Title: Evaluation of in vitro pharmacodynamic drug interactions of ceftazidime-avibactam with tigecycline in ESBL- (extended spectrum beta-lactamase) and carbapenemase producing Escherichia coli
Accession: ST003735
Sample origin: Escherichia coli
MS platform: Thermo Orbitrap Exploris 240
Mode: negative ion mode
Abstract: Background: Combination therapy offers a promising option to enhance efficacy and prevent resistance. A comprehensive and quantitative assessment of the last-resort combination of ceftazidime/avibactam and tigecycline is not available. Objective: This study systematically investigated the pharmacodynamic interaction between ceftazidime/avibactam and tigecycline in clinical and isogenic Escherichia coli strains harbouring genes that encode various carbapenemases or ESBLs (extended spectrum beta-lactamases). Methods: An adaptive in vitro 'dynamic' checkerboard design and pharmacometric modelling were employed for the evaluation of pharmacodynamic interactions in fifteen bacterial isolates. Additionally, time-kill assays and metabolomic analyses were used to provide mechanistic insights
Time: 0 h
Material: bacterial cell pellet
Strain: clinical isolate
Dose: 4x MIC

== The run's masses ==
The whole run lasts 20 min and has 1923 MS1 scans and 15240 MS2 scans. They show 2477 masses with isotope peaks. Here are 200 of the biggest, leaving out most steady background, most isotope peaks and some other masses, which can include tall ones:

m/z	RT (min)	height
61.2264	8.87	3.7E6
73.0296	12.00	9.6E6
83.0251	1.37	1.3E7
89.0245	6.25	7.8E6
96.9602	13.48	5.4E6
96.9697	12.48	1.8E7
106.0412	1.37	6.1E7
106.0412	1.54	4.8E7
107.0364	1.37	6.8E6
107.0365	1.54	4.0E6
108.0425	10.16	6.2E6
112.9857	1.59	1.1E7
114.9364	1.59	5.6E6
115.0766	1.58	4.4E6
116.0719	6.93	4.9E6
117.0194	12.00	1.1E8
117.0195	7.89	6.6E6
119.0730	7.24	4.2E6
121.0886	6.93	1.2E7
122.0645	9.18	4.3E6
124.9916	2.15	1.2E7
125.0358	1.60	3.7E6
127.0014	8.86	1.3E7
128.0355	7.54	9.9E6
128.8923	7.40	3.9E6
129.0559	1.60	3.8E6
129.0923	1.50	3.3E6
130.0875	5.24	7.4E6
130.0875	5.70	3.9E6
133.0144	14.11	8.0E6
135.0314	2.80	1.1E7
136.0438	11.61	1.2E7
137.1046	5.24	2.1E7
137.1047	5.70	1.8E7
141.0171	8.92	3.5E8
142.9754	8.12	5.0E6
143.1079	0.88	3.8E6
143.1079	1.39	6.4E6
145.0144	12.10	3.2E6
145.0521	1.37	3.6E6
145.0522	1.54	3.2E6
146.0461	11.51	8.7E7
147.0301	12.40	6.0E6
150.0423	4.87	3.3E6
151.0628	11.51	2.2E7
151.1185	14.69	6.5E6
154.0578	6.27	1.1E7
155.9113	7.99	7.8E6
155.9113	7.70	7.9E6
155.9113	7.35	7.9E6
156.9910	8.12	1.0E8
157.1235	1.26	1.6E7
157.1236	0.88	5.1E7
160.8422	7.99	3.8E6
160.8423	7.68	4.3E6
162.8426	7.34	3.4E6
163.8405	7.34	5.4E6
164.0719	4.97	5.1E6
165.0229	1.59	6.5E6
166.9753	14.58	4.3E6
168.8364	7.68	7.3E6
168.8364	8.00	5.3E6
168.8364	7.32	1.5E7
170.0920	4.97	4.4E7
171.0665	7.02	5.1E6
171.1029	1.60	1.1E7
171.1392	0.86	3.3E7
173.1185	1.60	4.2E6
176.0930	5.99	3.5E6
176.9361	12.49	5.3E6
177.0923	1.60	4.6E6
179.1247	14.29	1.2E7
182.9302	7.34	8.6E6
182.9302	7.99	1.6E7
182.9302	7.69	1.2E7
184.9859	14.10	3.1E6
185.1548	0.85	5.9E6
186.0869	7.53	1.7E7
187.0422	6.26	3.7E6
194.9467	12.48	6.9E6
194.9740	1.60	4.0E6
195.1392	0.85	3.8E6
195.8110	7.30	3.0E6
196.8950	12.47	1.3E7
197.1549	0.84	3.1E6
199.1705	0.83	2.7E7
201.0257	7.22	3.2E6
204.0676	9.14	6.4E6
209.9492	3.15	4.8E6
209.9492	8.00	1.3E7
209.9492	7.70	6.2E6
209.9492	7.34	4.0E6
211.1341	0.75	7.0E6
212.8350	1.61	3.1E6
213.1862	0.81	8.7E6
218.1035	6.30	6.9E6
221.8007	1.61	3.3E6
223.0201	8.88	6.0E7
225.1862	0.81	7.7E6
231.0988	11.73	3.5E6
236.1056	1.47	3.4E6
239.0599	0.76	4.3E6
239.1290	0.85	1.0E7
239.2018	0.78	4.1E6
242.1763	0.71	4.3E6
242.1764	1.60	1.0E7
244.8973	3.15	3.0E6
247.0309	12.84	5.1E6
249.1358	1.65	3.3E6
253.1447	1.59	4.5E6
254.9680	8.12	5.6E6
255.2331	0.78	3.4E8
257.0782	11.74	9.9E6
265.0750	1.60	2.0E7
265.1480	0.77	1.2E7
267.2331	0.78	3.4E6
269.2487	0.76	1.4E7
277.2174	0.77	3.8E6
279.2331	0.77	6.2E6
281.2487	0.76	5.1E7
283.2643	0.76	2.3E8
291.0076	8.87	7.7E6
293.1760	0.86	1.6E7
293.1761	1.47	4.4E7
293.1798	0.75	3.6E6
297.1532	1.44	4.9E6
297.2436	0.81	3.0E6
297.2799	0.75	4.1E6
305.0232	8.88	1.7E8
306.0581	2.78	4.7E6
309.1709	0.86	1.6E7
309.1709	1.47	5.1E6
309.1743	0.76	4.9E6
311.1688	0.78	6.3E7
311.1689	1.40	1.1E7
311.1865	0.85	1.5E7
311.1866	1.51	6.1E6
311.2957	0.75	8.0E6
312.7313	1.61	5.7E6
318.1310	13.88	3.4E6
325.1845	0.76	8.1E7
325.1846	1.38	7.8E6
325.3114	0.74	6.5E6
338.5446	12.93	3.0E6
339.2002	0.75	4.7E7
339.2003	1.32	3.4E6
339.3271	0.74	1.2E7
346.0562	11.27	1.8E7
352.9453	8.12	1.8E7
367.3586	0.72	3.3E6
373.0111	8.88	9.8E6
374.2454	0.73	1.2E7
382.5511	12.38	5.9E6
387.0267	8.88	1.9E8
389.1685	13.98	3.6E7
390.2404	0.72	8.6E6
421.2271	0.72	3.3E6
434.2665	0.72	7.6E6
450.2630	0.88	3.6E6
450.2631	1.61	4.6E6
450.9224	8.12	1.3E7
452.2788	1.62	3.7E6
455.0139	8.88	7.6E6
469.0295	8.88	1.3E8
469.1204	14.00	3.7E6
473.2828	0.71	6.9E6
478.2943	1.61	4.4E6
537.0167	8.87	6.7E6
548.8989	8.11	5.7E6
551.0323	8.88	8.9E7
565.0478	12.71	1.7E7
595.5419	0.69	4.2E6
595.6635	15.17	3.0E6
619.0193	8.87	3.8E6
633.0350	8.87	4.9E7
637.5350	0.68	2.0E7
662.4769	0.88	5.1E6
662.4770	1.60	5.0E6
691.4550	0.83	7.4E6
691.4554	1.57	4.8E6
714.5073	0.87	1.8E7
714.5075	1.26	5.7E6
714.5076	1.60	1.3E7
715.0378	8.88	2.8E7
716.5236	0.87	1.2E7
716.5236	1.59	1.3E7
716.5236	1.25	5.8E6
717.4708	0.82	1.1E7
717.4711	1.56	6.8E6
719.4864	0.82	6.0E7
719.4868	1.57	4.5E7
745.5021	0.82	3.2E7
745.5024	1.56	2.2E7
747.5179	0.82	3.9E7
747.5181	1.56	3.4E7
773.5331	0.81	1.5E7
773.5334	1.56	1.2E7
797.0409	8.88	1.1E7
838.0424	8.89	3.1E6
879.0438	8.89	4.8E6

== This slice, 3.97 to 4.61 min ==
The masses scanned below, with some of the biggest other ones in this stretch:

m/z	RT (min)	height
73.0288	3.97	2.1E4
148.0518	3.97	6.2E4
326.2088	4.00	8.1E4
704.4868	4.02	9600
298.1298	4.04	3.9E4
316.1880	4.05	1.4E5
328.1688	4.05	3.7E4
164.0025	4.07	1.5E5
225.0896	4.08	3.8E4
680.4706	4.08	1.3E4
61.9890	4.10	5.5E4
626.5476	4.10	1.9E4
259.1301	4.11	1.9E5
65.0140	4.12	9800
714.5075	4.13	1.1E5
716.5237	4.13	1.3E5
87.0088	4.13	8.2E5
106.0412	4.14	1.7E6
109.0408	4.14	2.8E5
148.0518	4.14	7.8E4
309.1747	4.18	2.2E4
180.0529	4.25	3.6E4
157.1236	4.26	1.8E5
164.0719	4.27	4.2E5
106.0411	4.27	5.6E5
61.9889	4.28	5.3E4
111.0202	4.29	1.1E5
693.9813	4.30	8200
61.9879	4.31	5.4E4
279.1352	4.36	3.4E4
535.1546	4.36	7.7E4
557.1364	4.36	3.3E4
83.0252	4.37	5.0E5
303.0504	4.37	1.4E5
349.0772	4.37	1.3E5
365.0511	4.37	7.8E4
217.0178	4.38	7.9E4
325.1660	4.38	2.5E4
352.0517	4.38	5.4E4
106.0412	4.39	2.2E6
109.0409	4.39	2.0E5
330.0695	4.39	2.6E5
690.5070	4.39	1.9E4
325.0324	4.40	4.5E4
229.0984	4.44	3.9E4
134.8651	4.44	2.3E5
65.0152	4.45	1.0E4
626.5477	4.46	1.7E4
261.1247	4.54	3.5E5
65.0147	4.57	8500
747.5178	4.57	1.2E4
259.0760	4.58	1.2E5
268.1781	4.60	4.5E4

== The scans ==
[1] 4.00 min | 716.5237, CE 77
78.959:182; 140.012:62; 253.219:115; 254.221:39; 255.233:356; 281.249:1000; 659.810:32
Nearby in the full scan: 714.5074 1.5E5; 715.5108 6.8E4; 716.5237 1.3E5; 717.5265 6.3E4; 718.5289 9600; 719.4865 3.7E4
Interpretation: Fragments are those of a phosphatidylethanolamine. Mass fits PE 16:0_18:1, C39H76NO8P, as [M-H]-.
Annotated peaks:
  281.249 = C18H33O2-
  255.233 = C16H31O2-
  140.012 = C2H7NO4P-
  78.959 = O3P-

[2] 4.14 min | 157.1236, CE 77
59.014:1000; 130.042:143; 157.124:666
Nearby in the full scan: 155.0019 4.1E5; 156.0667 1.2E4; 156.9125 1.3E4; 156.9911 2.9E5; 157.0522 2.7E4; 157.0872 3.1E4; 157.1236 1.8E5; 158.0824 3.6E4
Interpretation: C9H17O2-; most likely C9H18O2 as [M-H]-. No structure assigned. Estimated probability 0.97.
Candidates for C9H18O2 [M-H]-, with the chance of each:
  3,5,5-trimethyl-hexanoic acid, CC(CC(=O)O)CC(C)(C)C (10%)
  other (90%)
Annotated peaks:
  157.124 = C9H17O2- (precursor)
  59.014 = C2H3O2- (C7H14 lost)

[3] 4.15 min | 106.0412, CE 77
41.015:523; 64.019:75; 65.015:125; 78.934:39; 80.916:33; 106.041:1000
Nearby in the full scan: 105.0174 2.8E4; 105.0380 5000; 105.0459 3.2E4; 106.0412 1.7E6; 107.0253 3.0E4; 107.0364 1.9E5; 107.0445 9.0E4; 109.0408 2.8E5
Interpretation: C5H4N3-; most likely C5H5N3 as [M-H]-. No structure assigned. Estimated probability 0.90.
Candidates for C5H5N3 [M-H]-, with the chance of each:
  5-ethynyl-1H-imidazol-2-amine, C#Cc1cnc(N)[nH]1 (11%)
  CC(CC#N)=NC#N (in silico) (4%)
  other (85%)
Annotated peaks:
  106.041 = C5H4N3- (precursor)
  65.015 = C3HN2- (C2H3N lost)
  64.019 = C4H2N- (CH2N2 lost)

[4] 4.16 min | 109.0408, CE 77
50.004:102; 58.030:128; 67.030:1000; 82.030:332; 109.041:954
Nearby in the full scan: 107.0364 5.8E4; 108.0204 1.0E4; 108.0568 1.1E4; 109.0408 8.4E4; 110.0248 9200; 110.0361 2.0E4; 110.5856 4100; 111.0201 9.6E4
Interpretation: C5H5N2O-; most likely C5H6N2O as [M-H]-. No structure assigned. Estimated probability 0.99.
Candidates for C5H6N2O [M-H]-, with the chance of each:
  N-[(Z)-2-cyanoethenyl]acetamide, CC(=O)NC=CC#N (36%)
  N-(1-cyanoethenyl)acetamide, C=C(C#N)NC(C)=O (12%)
  1-Acetylimidazole, CC(=O)n1ccnc1 (4%)
  other (48%)
Annotated peaks:
  109.041 = C5H5N2O- (precursor)
  82.030 = C4H4NO- (HCN lost)
  67.030 = C3H3N2- (C2H2O lost)
  50.004 = C3N- (C2H5NO lost)

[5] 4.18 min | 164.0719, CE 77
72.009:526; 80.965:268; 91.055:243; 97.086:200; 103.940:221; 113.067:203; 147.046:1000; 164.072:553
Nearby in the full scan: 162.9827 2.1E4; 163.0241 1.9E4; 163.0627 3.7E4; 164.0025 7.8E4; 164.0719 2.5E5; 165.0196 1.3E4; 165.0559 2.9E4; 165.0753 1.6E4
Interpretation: C9H11NO2, seen as [M-H]-; assigned to Phenylalanine, NC(Cc1ccccc1)C(=O)O. Estimated probability 0.92. Class: Carboxylic acids and derivatives.
Candidates for C9H11NO2 [M-H]-, with the chance of each:
  Phenylalanine, NC(Cc1ccccc1)C(=O)O (92%)
  other (8%)
Annotated peaks:
  164.072 = C9H10NO2- (precursor)
  147.046 = C9H7O2- (NH3 lost)
  91.055 = C7H7- (C2H3NO2 lost)
  72.009 = C2H2NO2- (C7H8 lost)

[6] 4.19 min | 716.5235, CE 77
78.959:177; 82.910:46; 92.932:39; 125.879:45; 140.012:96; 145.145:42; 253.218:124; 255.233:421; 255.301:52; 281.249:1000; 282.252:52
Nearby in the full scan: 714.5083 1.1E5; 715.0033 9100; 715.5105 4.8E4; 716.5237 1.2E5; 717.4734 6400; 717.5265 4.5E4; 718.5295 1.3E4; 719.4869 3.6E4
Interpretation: Lipid: PE 16:0_18:1 (C39H76NO8P, [M-H]-).
Annotated peaks:
  281.249 = C18H33O2-
  255.233 = C16H31O2-
  253.218 = C16H29O2-
  140.012 = C2H7NO4P-
  78.959 = O3P-

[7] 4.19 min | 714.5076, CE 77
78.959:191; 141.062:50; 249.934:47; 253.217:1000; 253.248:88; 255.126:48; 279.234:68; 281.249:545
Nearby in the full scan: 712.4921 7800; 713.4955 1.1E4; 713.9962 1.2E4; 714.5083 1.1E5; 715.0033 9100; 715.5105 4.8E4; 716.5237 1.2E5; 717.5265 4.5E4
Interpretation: C39H73NO8P-; most likely C39H74NO8P as [M-H]-. No structure assigned. Estimated probability 0.97. Class: Glycerophospholipids.
Annotated peaks:
  281.249 = C18H33O2-
  253.217 = C16H29O2-
  78.959 = O3P-

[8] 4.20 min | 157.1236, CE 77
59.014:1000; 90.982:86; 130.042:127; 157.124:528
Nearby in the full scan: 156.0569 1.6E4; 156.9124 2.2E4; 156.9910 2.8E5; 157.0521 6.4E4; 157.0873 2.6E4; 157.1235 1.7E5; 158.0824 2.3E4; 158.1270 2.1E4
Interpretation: C9H17O2-; most likely C9H18O2 as [M-H]-. No structure assigned. Estimated probability 0.94.
Candidates for C9H18O2 [M-H]-, with the chance of each:
  Heptyl acetate, CCCCCCCOC(C)=O (34%)
  other (66%)
Annotated peaks:
  157.124 = C9H17O2- (precursor)
  59.014 = C2H3O2- (C7H14 lost)

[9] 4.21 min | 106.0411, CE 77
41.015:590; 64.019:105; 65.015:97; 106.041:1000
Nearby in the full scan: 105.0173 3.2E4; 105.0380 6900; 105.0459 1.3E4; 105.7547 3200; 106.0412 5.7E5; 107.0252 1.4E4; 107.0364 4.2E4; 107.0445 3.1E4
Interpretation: C5H4N3-; most likely C5H5N3 as [M-H]-. No structure assigned. Estimated probability 0.90.
Candidates for C5H5N3 [M-H]-, with the chance of each:
  5-ethynyl-1H-imidazol-2-amine, C#Cc1cnc(N)[nH]1 (11%)
  CC(CC#N)=NC#N (in silico) (4%)
  other (85%)
Annotated peaks:
  106.041 = C5H4N3- (precursor)
  65.015 = C3HN2- (C2H3N lost)
  64.019 = C4H2N- (CH2N2 lost)

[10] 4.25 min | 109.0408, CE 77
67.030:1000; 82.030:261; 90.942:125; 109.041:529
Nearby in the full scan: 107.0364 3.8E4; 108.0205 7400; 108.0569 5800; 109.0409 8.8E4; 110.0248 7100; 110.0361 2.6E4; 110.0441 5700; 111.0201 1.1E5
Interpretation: C5H5N2O-; most likely C5H6N2O as [M-H]-. No structure assigned. Estimated probability 0.99.
Candidates for C5H6N2O [M-H]-, with the chance of each:
  1-Acetylimidazole, CC(=O)n1ccnc1 (33%)
  N-(1-cyanoethenyl)acetamide, C=C(C#N)NC(C)=O (4%)
  other (63%)
Annotated peaks:
  109.041 = C5H5N2O- (precursor)
  82.030 = C4H4NO- (HCN lost)
  67.030 = C3H3N2- (C2H2O lost)

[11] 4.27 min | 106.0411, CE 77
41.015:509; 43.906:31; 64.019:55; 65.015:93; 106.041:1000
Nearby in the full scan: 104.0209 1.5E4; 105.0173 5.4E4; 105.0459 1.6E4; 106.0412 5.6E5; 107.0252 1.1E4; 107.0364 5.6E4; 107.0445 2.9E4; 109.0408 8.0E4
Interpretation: C5H4N3-; most likely C5H5N3 as [M-H]-. No structure assigned. Estimated probability 0.90.
Candidates for C5H5N3 [M-H]-, with the chance of each:
  5-ethynyl-1H-imidazol-2-amine, C#Cc1cnc(N)[nH]1 (11%)
  CC(CC#N)=NC#N (in silico) (4%)
  other (85%)
Annotated peaks:
  106.041 = C5H4N3- (precursor)
  65.015 = C3HN2- (C2H3N lost)
  64.019 = C4H2N- (CH2N2 lost)

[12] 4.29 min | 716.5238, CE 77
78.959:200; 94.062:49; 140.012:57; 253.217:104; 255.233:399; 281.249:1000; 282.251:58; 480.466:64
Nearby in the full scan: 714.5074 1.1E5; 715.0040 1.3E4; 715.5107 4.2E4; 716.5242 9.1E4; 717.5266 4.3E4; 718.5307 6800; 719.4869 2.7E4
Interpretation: Level 3: PE 16:0_18:1 | C39H76NO8P | [M-H]-.
Annotated peaks:
  281.249 = C18H33O2-
  255.233 = C16H31O2-
  253.217 = C16H29O2-
  140.012 = C2H7NO4P-
  78.959 = O3P-

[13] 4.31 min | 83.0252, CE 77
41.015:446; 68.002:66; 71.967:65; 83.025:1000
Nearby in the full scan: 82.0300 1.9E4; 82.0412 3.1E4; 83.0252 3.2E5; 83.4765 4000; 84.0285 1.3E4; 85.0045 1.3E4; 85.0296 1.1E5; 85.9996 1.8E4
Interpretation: C3H3N2O-; most likely C3H4N2O as [M-H]-. No structure assigned. Estimated probability 0.96.
Candidates for C3H4N2O [M-H]-, with the chance of each:
  N-cyanoacetamide, CC(=O)NC#N (43%)
  other (57%)
Annotated peaks:
  83.025 = C3H3N2O- (precursor)
  68.002 = C2N2O-•

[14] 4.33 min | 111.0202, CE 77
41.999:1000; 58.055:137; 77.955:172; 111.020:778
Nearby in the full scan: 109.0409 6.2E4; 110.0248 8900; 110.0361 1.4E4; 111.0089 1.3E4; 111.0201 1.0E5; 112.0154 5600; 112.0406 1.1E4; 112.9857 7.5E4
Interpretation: Ion formula C4H3N2O2-; adduct and structure open. Estimated probability 1.00.
Annotated peaks:
  111.020 = C4H3N2O2- (precursor)
  41.999 = CNO- (C3H3NO lost)

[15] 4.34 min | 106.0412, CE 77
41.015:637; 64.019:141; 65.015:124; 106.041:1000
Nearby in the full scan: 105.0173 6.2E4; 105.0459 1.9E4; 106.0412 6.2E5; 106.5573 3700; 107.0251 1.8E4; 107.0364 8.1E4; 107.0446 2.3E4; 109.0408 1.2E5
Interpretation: Ion formula C5H4N3-; adduct and structure open. Estimated probability 1.00.
Annotated peaks:
  106.041 = C5H4N3- (precursor)
  65.015 = C3HN2- (C2H3N lost)
  64.019 = C4H2N- (CH2N2 lost)

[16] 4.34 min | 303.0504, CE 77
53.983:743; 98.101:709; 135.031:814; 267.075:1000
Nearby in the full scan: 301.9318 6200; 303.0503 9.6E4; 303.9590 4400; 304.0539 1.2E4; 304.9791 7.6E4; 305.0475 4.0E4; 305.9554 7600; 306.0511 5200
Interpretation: Ion formula C10H12ClN4O5-; adduct and structure open. Estimated probability 0.92.
Annotated peaks:
  267.075 = C10H11N4O5- (HCl lost)

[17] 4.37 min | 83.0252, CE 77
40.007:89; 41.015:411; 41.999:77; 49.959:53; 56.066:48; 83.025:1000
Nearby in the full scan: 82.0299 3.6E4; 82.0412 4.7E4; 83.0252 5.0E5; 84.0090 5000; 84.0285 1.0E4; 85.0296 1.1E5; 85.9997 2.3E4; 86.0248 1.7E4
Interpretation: C3H3N2O-; most likely C3H4N2O as [M-H]-. No structure assigned. Estimated probability 0.97.
Candidates for C3H4N2O [M-H]-, with the chance of each:
  N-cyanoacetamide, CC(=O)NC#N (20%)
  other (80%)
Annotated peaks:
  83.025 = C3H3N2O- (precursor)
  41.999 = CNO- (C2H3N lost)

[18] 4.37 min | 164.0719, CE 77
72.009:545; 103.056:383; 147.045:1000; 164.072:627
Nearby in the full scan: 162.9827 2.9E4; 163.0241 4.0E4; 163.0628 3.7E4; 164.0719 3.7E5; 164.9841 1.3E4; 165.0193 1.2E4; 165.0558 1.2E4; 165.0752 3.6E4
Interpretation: C9H11NO2, seen as [M-H]-; assigned to Phenylalanine, NC(Cc1ccccc1)C(=O)O. Estimated probability 0.96. Class: Carboxylic acids and derivatives.
Candidates for C9H11NO2 [M-H]-, with the chance of each:
  Phenylalanine, NC(Cc1ccccc1)C(=O)O (96%)
  other (4%)
Annotated peaks:
  164.072 = C9H10NO2- (precursor)
  147.045 = C9H7O2- (NH3 lost)
  103.056 = C8H7- (CH3NO2 lost)
  72.009 = C2H2NO2- (C7H8 lost)

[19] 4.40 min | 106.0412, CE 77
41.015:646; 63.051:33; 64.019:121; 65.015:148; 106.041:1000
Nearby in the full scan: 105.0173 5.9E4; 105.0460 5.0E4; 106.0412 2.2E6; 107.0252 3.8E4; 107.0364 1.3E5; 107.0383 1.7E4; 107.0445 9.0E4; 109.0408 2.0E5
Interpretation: C5H4N3-; most likely C5H5N3 as [M-H]-. No structure assigned. Estimated probability 0.90.
Candidates for C5H5N3 [M-H]-, with the chance of each:
  5-ethynyl-1H-imidazol-2-amine, C#Cc1cnc(N)[nH]1 (11%)
  CC(CC#N)=NC#N (in silico) (4%)
  other (85%)
Annotated peaks:
  106.041 = C5H4N3- (precursor)
  65.015 = C3HN2- (C2H3N lost)
  64.019 = C4H2N- (CH2N2 lost)

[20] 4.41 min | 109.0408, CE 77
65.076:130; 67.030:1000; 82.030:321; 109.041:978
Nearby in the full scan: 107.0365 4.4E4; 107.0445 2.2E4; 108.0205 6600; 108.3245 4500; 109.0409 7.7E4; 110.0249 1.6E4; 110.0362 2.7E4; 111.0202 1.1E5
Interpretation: C5H5N2O-; most likely C5H6N2O as [M-H]-. No structure assigned. Estimated probability 0.99.
Candidates for C5H6N2O [M-H]-, with the chance of each:
  1-Acetylimidazole, CC(=O)n1ccnc1 (34%)
  N-(1-cyanoethenyl)acetamide, C=C(C#N)NC(C)=O (6%)
  other (60%)
Annotated peaks:
  109.041 = C5H5N2O- (precursor)
  82.030 = C4H4NO- (HCN lost)
  67.030 = C3H3N2- (C2H2O lost)

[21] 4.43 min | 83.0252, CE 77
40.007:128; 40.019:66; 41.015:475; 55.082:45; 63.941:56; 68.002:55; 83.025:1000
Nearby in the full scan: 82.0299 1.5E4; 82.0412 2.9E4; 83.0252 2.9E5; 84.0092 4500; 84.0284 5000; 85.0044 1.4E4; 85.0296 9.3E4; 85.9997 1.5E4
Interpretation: C3H3N2O-; most likely C3H4N2O as [M-H]-. No structure assigned. Estimated probability 0.97.
Candidates for C3H4N2O [M-H]-, with the chance of each:
  N-cyanoacetamide, CC(=O)NC#N (43%)
  other (57%)
Annotated peaks:
  83.025 = C3H3N2O- (precursor)
  68.002 = C2N2O-•
  40.019 = C2H2N- (HNCO lost)

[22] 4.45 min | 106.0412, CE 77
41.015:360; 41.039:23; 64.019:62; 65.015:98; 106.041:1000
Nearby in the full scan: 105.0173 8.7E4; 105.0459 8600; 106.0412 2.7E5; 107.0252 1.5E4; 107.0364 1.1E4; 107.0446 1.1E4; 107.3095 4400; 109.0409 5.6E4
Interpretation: C5H4N3-; most likely C5H5N3 as [M-H]-. No structure assigned. Estimated probability 0.90.
Candidates for C5H5N3 [M-H]-, with the chance of each:
  5-ethynyl-1H-imidazol-2-amine, C#Cc1cnc(N)[nH]1 (11%)
  CC(CC#N)=NC#N (in silico) (4%)
  other (85%)
Annotated peaks:
  106.041 = C5H4N3- (precursor)
  65.015 = C3HN2- (C2H3N lost)
  64.019 = C4H2N- (CH2N2 lost)

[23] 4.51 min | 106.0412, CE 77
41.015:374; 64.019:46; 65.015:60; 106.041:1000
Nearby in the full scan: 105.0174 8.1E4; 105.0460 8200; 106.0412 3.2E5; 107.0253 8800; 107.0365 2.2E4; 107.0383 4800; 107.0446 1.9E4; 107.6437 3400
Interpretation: C5H4N3-; most likely C5H5N3 as [M-H]-. No structure assigned. Estimated probability 0.90.
Candidates for C5H5N3 [M-H]-, with the chance of each:
  5-ethynyl-1H-imidazol-2-amine, C#Cc1cnc(N)[nH]1 (11%)
  CC(CC#N)=NC#N (in silico) (4%)
  other (85%)
Annotated peaks:
  106.041 = C5H4N3- (precursor)
  65.015 = C3HN2- (C2H3N lost)
  64.019 = C4H2N- (CH2N2 lost)

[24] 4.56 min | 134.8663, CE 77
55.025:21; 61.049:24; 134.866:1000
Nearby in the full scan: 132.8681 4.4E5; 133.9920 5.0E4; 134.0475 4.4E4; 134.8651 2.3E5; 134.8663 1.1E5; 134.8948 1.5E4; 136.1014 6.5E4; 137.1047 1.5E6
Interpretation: Likely inorganic or metal-containing ion. This scan alone may not settle the call. Estimated probability 0.78.

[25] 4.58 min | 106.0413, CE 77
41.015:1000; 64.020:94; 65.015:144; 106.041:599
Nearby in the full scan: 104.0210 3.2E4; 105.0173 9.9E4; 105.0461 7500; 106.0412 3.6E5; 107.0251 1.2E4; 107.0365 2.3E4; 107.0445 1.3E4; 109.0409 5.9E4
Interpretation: C5H4N3-; most likely C5H5N3 as [M-H]-. No structure assigned. Estimated probability 0.90.
Candidates for C5H5N3 [M-H]-, with the chance of each:
  5-ethynyl-1H-imidazol-2-amine, C#Cc1cnc(N)[nH]1 (11%)
  CC(CC#N)=NC#N (in silico) (4%)
  other (85%)
Annotated peaks:
  106.041 = C5H4N3- (precursor)
  65.015 = C3HN2- (C2H3N lost)
  64.020 = C4H2N- (CH2N2 lost)

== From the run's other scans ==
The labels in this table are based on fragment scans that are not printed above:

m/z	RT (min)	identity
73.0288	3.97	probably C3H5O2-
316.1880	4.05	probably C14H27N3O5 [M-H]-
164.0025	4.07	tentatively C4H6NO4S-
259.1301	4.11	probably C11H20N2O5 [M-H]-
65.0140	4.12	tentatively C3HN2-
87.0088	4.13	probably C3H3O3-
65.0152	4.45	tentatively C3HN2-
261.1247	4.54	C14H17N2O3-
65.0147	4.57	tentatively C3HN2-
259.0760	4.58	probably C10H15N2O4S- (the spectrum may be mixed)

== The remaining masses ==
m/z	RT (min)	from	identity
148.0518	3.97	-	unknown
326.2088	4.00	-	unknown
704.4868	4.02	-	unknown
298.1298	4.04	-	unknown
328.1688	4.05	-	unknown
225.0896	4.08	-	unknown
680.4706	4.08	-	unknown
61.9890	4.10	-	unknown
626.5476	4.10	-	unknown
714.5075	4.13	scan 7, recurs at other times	probably C39H74NO8P [M-H]- (perhaps background, or a peak's tail)
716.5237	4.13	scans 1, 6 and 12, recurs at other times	PE 16:0_18:1, C39H76NO8P [M-H]- (perhaps background, or a peak's tail)
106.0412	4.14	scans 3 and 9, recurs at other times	probably C5H5N3 [M-H]- (perhaps background, or a peak's tail)
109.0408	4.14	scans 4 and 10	probably C5H6N2O [M-H]-
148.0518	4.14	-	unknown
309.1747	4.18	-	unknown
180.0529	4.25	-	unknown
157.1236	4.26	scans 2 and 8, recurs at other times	probably C9H18O2 [M-H]- (perhaps background, or a peak's tail)
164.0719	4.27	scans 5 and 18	Phenylalanine, C9H11NO2 [M-H]-
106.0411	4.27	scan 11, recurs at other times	probably C5H5N3 [M-H]- (perhaps background, or a peak's tail)
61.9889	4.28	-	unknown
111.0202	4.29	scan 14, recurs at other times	C4H3N2O2- (perhaps background, or a peak's tail)
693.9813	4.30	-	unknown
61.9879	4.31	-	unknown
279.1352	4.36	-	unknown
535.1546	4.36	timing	probably [2M-H]- of the molecule that gives 303.0504 (C10H12N4O5)
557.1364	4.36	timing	probably [2M+Na-2H]- of the molecule that gives 303.0504 (C10H12N4O5)
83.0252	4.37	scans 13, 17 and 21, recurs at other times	probably C3H4N2O [M-H]- (perhaps background, or a peak's tail)
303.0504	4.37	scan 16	C10H12ClN4O5-, which with 330.0695, 349.0772, 535.1546 and 557.1364 fits [M+Cl]- of C10H12N4O5
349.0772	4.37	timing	probably [M-H+CH3COONa]- of the molecule that gives 303.0504 (C10H12N4O5)
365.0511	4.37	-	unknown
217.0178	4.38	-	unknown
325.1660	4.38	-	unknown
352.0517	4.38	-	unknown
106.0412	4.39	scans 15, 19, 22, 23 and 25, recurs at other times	probably C5H5N3 [M-H]- (perhaps background, or a peak's tail)
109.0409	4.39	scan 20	probably C5H6N2O [M-H]-
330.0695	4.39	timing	probably [M+NO3]- of the molecule that gives 303.0504 (C10H12N4O5)
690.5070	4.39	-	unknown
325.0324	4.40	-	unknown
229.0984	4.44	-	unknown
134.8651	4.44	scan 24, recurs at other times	probably an inorganic or metal-containing ion (perhaps background, or a peak's tail)
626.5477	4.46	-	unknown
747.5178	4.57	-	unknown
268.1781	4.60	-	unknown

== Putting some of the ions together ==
- At 4.37 min, 5 masses probably come from one molecule, C10H12N4O5: 303.0504 [M+Cl]-, 330.0695 [M+NO3]-, 349.0772 [M-H+CH3COONa]-, 535.1546 [2M-H]- and 557.1364 [2M+Na-2H]-.